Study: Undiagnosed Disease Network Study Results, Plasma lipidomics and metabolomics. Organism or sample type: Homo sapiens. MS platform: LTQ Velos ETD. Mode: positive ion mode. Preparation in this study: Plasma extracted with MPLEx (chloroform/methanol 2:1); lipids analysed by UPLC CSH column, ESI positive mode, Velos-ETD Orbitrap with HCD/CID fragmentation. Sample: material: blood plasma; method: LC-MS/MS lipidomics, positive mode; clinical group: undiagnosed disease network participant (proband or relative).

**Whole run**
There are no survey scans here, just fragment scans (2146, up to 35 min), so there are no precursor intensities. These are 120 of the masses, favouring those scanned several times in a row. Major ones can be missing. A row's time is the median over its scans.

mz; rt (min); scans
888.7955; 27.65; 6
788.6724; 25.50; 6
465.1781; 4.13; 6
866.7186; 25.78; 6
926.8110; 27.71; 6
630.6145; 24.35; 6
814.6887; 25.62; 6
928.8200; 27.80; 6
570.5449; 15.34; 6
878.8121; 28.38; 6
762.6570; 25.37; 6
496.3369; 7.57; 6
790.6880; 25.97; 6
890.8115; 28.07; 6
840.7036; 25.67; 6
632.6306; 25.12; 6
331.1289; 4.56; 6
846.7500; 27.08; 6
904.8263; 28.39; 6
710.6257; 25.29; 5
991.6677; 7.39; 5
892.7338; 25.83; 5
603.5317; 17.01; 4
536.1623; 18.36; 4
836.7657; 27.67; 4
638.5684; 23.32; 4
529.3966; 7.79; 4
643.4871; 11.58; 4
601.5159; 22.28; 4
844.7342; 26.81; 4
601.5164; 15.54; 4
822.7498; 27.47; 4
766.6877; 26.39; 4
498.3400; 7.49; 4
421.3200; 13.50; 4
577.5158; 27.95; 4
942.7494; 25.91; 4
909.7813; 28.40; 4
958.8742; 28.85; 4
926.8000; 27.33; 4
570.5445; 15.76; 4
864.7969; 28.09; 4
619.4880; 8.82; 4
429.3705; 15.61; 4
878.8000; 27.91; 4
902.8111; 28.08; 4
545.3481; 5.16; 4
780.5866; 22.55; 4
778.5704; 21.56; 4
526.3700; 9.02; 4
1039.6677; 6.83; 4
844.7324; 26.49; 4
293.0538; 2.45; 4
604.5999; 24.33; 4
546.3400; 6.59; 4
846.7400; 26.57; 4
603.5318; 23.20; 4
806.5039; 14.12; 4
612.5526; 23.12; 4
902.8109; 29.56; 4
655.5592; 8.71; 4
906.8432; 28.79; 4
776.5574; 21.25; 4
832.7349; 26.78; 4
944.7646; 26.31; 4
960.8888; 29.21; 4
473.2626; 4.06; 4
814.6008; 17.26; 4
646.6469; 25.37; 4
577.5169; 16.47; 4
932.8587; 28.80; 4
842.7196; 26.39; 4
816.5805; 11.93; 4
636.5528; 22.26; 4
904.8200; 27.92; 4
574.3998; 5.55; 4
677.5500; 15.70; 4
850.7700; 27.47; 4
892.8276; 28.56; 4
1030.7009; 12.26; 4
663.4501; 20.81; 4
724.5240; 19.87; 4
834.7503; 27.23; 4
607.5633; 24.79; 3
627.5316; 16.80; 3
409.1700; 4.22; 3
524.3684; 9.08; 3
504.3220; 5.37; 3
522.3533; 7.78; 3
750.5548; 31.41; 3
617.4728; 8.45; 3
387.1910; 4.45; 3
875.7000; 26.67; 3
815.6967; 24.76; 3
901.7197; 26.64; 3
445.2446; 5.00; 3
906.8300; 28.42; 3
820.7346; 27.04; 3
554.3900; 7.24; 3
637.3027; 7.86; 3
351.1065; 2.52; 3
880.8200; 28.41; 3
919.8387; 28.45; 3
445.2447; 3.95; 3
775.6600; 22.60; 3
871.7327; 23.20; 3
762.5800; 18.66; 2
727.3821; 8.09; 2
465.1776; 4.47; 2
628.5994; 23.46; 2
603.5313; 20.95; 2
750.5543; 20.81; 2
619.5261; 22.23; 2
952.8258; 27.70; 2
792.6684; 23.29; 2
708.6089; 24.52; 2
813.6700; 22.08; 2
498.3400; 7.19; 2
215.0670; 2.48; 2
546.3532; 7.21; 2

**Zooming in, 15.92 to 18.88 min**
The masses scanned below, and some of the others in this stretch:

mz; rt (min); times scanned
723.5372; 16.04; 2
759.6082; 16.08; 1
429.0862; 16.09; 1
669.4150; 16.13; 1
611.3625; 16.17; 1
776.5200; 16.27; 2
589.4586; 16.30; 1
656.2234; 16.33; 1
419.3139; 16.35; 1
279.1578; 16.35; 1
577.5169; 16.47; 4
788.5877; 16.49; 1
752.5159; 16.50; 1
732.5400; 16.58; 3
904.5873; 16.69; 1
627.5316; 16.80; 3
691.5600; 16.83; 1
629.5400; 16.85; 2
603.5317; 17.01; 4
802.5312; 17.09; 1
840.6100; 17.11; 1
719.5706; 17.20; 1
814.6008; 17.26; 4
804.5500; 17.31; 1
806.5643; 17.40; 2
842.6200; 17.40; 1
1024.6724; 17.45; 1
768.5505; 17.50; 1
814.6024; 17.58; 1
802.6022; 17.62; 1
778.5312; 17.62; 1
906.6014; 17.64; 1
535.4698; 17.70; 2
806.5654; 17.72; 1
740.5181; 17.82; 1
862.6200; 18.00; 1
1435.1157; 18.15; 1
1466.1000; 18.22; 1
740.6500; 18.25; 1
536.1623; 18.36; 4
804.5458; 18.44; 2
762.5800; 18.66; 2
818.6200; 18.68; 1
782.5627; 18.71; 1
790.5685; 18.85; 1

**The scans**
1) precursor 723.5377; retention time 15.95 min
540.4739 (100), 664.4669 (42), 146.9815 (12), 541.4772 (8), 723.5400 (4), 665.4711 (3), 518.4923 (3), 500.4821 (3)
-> A weak lead: SM 34:2;O2, C39H77N2O6P, [M+Na]+.
Assigned peaks: 146.9815: C2H5NaO4P+ | 664.4669: C36H68NNaO6P+ (loss of C3H9N) | 723.5400: C39H77N2NaO6P+ precursor

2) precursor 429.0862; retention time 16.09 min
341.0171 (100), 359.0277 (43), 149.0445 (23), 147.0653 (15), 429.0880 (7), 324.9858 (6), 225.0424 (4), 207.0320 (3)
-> Reads as siloxane background ion.

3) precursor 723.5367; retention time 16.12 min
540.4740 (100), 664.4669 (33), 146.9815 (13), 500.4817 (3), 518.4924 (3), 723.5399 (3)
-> A weak lead: SM 34:2;O2, C39H77N2O6P, [M+Na]+.
Assigned peaks: 146.9815: C2H5NaO4P+ | 664.4669: C36H68NNaO6P+ (loss of C3H9N) | 723.5399: C39H77N2NaO6P+ precursor

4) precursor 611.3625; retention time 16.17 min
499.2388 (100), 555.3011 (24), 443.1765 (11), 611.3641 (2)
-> Tentative composition C40H52O3P+. Class: Benzene and substituted derivatives.
Assigned peaks: 443.1765: C28H28O3P+ | 499.2388: C32H36O3P+ | 555.3011: C36H44O3P+ (loss of C4H8) | 611.3641: C40H52O3P+ precursor
Ranked candidates for C40H51O3P [M+H]+: CC(C)(C)c1ccc(OP(Oc2ccc(-c3ccccc3)cc2)Oc2ccc(C(C)(C)C)cc2C(C)(C)C)c(C(C)(C)C)c1 (in silico) (10%) | something else (90%)

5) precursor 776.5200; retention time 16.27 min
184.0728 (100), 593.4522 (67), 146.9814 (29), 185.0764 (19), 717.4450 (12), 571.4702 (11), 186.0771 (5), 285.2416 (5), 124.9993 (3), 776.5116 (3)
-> The ion is C42H76NNaO8P+. Class: Glycerophospholipids.
Assigned peaks: 146.9814: C2H5NaO4P+ | 285.2416: C17H33O3+ | 717.4450: C39H67NaO8P+ (loss of C3H9N) | 776.5116: C42H76NNaO8P+ precursor

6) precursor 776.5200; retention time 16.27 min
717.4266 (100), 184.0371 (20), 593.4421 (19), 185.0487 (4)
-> The ion is C42H76NNaO8P+. This scan alone may not settle the call. Much of the strong signal is not assigned to this ion.

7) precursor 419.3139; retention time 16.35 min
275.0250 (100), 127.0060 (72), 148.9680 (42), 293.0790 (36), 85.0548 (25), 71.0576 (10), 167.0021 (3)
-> The ion is C26H43O4+. This scan alone may not settle the call. Much of the strong signal is not assigned to this ion.

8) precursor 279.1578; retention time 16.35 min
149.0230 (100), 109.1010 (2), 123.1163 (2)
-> [M+H]+ of C16H22O4; a weak lead is Dibutyl phthalate, CCCCOC(=O)c1ccccc1C(=O)OCCCC or something close to it. Class: Benzene and substituted derivatives.
Assigned peaks: 149.0230: C8H5O3+

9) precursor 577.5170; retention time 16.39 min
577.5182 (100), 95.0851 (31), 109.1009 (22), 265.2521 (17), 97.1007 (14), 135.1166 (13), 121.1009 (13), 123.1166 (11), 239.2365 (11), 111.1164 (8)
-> The ion is C37H69O4+. Class: Glycerolipids.
Assigned peaks: 95.0851: C7H11+ | 97.1007: C7H13+ | 109.1009: C8H13+ | 111.1164: C8H15+ | 121.1009: C9H13+ | 123.1166: C9H15+ | 135.1166: C10H15+ | 239.2365: C16H31O+ | 265.2521: C18H33O+ | 577.5182: C37H69O4+ precursor

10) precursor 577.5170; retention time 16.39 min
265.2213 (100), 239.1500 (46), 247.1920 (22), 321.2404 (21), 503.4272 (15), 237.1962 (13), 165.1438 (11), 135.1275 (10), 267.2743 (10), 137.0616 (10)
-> The ion is C37H69O4+. This scan alone may not settle the call.

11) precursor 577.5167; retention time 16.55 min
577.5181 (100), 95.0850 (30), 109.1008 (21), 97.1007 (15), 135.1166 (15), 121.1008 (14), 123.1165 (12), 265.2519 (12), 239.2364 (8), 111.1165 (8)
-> The ion is C37H69O4+.
Assigned peaks: 95.0850: C7H11+ | 97.1007: C7H13+ | 109.1008: C8H13+ | 111.1165: C8H15+ | 121.1008: C9H13+ | 123.1165: C9H15+ | 135.1166: C10H15+ | 239.2364: C16H31O+ | 265.2519: C18H33O+ | 577.5181: C37H69O4+ precursor

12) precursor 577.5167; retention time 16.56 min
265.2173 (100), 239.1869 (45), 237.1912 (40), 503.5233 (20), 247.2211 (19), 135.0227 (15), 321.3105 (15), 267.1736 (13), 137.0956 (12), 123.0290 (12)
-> The ion is C37H69O4+. This scan alone may not settle the call.

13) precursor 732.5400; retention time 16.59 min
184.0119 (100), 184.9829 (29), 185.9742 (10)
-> A weak lead: PC 32:2, C40H77NO8P, [M]+. What was isolated is the M+2 isotope of that ion.

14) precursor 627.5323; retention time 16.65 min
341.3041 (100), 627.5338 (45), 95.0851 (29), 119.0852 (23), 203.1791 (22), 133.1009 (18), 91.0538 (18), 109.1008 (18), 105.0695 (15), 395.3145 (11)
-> Tentative composition C41H71O4+.
Assigned peaks: 91.0538: C7H7+ | 95.0851: C7H11+ | 105.0695: C8H9+ | 109.1008: C8H13+ | 119.0852: C9H11+ | 133.1009: C10H13+ | 203.1791: C15H23+ | 341.3041: C21H41O3+ | 395.3145: C24H43O4+ | 627.5338: C41H71O4+ precursor

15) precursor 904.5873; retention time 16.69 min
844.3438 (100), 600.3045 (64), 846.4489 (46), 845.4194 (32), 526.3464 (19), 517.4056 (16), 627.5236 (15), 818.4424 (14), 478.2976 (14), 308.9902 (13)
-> Tentative composition C47H87NO13P+.

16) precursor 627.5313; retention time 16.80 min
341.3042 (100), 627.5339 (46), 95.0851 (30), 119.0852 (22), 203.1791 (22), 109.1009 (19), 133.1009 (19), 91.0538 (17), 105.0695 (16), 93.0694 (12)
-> Tentative composition C41H71O4+.
Assigned peaks: 91.0538: C7H7+ | 93.0694: C7H9+ | 95.0851: C7H11+ | 105.0695: C8H9+ | 109.1009: C8H13+ | 119.0852: C9H11+ | 133.1009: C10H13+ | 203.1791: C15H23+ | 341.3042: C21H41O3+ | 627.5339: C41H71O4+ precursor

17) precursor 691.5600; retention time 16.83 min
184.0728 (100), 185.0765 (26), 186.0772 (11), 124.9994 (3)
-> Reads as inorganic or metal-containing ion. This scan alone may not settle the call.

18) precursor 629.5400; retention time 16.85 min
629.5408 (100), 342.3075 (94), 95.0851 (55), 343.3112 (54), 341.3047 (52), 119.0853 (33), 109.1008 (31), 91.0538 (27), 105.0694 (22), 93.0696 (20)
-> Fragments with one fitting formula: 119.0853 C9H11+, 109.1008 C8H13+, 105.0694 C8H9+, 95.0851 C7H11+, 93.0696 C7H9+, 91.0538 C7H7+. Possible markers: 91.0538 (benzyl or tropylium). No formula scored well. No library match.

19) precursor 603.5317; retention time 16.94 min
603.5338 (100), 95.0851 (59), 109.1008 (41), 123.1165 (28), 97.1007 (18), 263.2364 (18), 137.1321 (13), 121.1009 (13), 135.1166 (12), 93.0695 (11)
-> C39H71O4+; most likely C39H72O5 as [M+H-H2O]+. No structure assigned.
Assigned peaks: 93.0695: C7H9+ | 95.0851: C7H11+ | 97.1007: C7H13+ | 109.1008: C8H13+ | 121.1009: C9H13+ | 123.1165: C9H15+ | 135.1166: C10H15+ | 137.1321: C10H17+ | 263.2364: C18H31O+ | 603.5338: C39H71O4+ precursor

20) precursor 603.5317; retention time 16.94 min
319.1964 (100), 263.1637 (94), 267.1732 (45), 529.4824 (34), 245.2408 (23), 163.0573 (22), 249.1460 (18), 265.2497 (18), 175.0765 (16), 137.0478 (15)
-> The ion is C39H71O4+. This scan alone may not settle the call.

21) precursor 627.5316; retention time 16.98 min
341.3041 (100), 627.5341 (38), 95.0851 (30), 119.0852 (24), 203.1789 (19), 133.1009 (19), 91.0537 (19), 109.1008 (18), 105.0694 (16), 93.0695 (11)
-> Tentative composition C41H71O4+.
Assigned peaks: 91.0537: C7H7+ | 93.0695: C7H9+ | 95.0851: C7H11+ | 105.0694: C8H9+ | 109.1008: C8H13+ | 119.0852: C9H11+ | 133.1009: C10H13+ | 203.1789: C15H23+ | 341.3041: C21H41O3+ | 627.5341: C41H71O4+ precursor

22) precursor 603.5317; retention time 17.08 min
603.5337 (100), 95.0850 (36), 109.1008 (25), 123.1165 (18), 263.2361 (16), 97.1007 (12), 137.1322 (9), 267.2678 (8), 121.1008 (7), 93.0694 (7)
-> C39H71O4+; most likely C39H72O5 as [M+H-H2O]+. No structure assigned.
Assigned peaks: 93.0694: C7H9+ | 95.0850: C7H11+ | 97.1007: C7H13+ | 109.1008: C8H13+ | 121.1008: C9H13+ | 123.1165: C9H15+ | 137.1322: C10H17+ | 263.2361: C18H31O+ | 267.2678: C18H35O+ | 603.5337: C39H71O4+ precursor

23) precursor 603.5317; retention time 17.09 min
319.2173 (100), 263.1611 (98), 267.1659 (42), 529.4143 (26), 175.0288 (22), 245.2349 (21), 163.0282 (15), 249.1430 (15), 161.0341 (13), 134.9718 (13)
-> The ion is C39H71O4+. This scan alone may not settle the call. Much of the strong signal is not assigned to this ion.

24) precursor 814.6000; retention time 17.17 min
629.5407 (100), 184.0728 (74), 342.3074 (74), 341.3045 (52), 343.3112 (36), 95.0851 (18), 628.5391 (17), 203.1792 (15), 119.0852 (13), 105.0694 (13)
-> Fragments with one fitting formula: 119.0852 C9H11+, 105.0694 C8H9+, 95.0851 C7H11+. No formula scored well. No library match.

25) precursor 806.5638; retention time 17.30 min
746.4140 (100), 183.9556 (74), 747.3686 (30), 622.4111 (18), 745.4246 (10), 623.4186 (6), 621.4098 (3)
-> Tentative composition C46H81NO8P+. This scan alone may not settle the call. Much of the strong signal is not assigned to this ion.

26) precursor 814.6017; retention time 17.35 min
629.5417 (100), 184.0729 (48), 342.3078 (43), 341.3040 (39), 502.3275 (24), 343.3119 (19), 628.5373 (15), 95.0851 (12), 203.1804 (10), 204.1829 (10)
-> Fragments with one fitting formula: 95.0851 C7H11+. No formula scored well. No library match.

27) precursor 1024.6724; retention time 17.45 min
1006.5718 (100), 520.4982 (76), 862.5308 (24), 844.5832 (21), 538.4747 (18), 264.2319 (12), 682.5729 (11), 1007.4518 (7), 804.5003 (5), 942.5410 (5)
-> Tentative composition C52H98NO18+. Much of the strong signal is not assigned to this ion.

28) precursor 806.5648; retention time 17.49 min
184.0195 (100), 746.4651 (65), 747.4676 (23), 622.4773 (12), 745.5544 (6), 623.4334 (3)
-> Tentative composition C46H81NO8P+. This scan alone may not settle the call. Much of the strong signal is not assigned to this ion.

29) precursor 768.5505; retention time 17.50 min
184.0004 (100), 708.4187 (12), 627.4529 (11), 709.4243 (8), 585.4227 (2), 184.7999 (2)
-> Tentative composition C43H79NO8P+.
Assigned peaks: 184.0004: C3H7NO6P+

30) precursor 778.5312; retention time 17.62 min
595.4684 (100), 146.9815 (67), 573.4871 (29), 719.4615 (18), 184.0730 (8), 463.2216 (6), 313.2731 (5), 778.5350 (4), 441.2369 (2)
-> Tentative composition C42H78NNaO8P+. Class: Glycerophospholipids.
Assigned peaks: 146.9815: C2H5NaO4P+ | 313.2731: C19H37O3+ | 463.2216: C23H37NaO6P+ | 573.4871: C37H65O4+ | 719.4615: C39H69NaO8P+ (loss of C3H9N) | 778.5350: C42H78NNaO8P+ precursor

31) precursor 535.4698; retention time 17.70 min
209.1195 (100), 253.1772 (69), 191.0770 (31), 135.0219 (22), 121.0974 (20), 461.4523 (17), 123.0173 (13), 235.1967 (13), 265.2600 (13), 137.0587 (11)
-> The ion is C34H63O4+. This scan alone may not settle the call. Much of the strong signal is not assigned to this ion.

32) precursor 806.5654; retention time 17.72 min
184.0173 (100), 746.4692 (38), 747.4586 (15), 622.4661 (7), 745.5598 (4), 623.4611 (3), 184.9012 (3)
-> Tentative composition C46H81NO8P+. This scan alone may not settle the call.

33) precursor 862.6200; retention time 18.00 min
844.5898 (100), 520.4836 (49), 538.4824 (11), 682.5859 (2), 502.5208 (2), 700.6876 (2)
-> C46H88NO13+; most likely C46H87NO13 as [M+H]+. No structure assigned. This scan alone may not settle the call.
Assigned peaks: 538.4824: C33H64NO4+ | 844.5898: C46H84O13+•

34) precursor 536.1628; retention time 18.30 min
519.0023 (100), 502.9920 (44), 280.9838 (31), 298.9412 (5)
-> Reads as siloxane background ion. This scan alone may not settle the call.

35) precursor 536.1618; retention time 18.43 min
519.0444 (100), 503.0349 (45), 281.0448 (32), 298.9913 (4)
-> Reads as siloxane background ion. This scan alone may not settle the call.

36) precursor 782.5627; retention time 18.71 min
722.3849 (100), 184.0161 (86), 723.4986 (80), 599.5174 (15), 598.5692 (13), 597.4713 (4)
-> Tentative composition C42H82NNaO8P+.

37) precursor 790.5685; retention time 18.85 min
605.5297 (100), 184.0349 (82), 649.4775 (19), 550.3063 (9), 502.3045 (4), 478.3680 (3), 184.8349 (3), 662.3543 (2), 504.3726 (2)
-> Tentative composition C46H81NO7P+.

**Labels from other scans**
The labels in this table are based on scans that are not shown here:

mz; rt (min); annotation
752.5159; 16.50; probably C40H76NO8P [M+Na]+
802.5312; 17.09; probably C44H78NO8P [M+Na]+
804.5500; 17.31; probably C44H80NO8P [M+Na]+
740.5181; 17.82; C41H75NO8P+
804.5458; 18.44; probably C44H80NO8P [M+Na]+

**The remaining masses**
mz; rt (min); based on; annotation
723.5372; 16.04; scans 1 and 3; tentatively SM 34:2;O2, C39H77N2O6P [M+Na]+
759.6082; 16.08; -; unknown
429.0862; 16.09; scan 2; probably a siloxane background ion
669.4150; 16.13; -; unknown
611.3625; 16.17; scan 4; tentatively C40H52O3P+
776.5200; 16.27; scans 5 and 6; C42H76NNaO8P+
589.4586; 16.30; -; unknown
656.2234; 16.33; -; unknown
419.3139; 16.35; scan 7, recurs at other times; probably C26H43O4+ (the spectrum may be mixed) (perhaps background, or a peak's tail)
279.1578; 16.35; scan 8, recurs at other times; tentatively Dibutyl phthalate or an isomer, C16H22O4 [M+H]+, usually a lab contaminant (perhaps background, or a peak's tail)
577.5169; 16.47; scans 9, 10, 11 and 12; C37H69O4+
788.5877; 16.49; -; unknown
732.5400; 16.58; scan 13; perhaps an isotope peak of C40H77NO8P+
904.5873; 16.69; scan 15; tentatively C47H87NO13P+
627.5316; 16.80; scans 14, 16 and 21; tentatively C41H71O4+
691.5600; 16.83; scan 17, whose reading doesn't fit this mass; unknown
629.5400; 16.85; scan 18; unknown
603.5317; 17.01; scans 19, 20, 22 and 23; probably C39H72O5 [M+H-H2O]+
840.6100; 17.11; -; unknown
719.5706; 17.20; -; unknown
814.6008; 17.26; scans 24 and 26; unknown
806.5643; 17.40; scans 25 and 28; tentatively C46H81NO8P+ (the spectrum may be mixed)
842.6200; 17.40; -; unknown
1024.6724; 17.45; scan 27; tentatively C52H98NO18+ (the spectrum may be mixed)
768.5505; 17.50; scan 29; tentatively C43H79NO8P+
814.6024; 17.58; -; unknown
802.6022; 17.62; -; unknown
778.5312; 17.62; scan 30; tentatively C42H78NNaO8P+
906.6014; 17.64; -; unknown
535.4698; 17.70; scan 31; probably C34H63O4+ (the spectrum may be mixed)
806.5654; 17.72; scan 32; tentatively C46H81NO8P+
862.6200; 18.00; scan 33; probably C46H87NO13 [M+H]+
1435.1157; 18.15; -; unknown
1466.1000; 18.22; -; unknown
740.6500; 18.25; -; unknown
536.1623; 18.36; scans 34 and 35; probably a siloxane background ion
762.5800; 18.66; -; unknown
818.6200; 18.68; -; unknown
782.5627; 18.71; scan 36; tentatively C42H82NNaO8P+
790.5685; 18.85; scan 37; tentatively C46H81NO7P+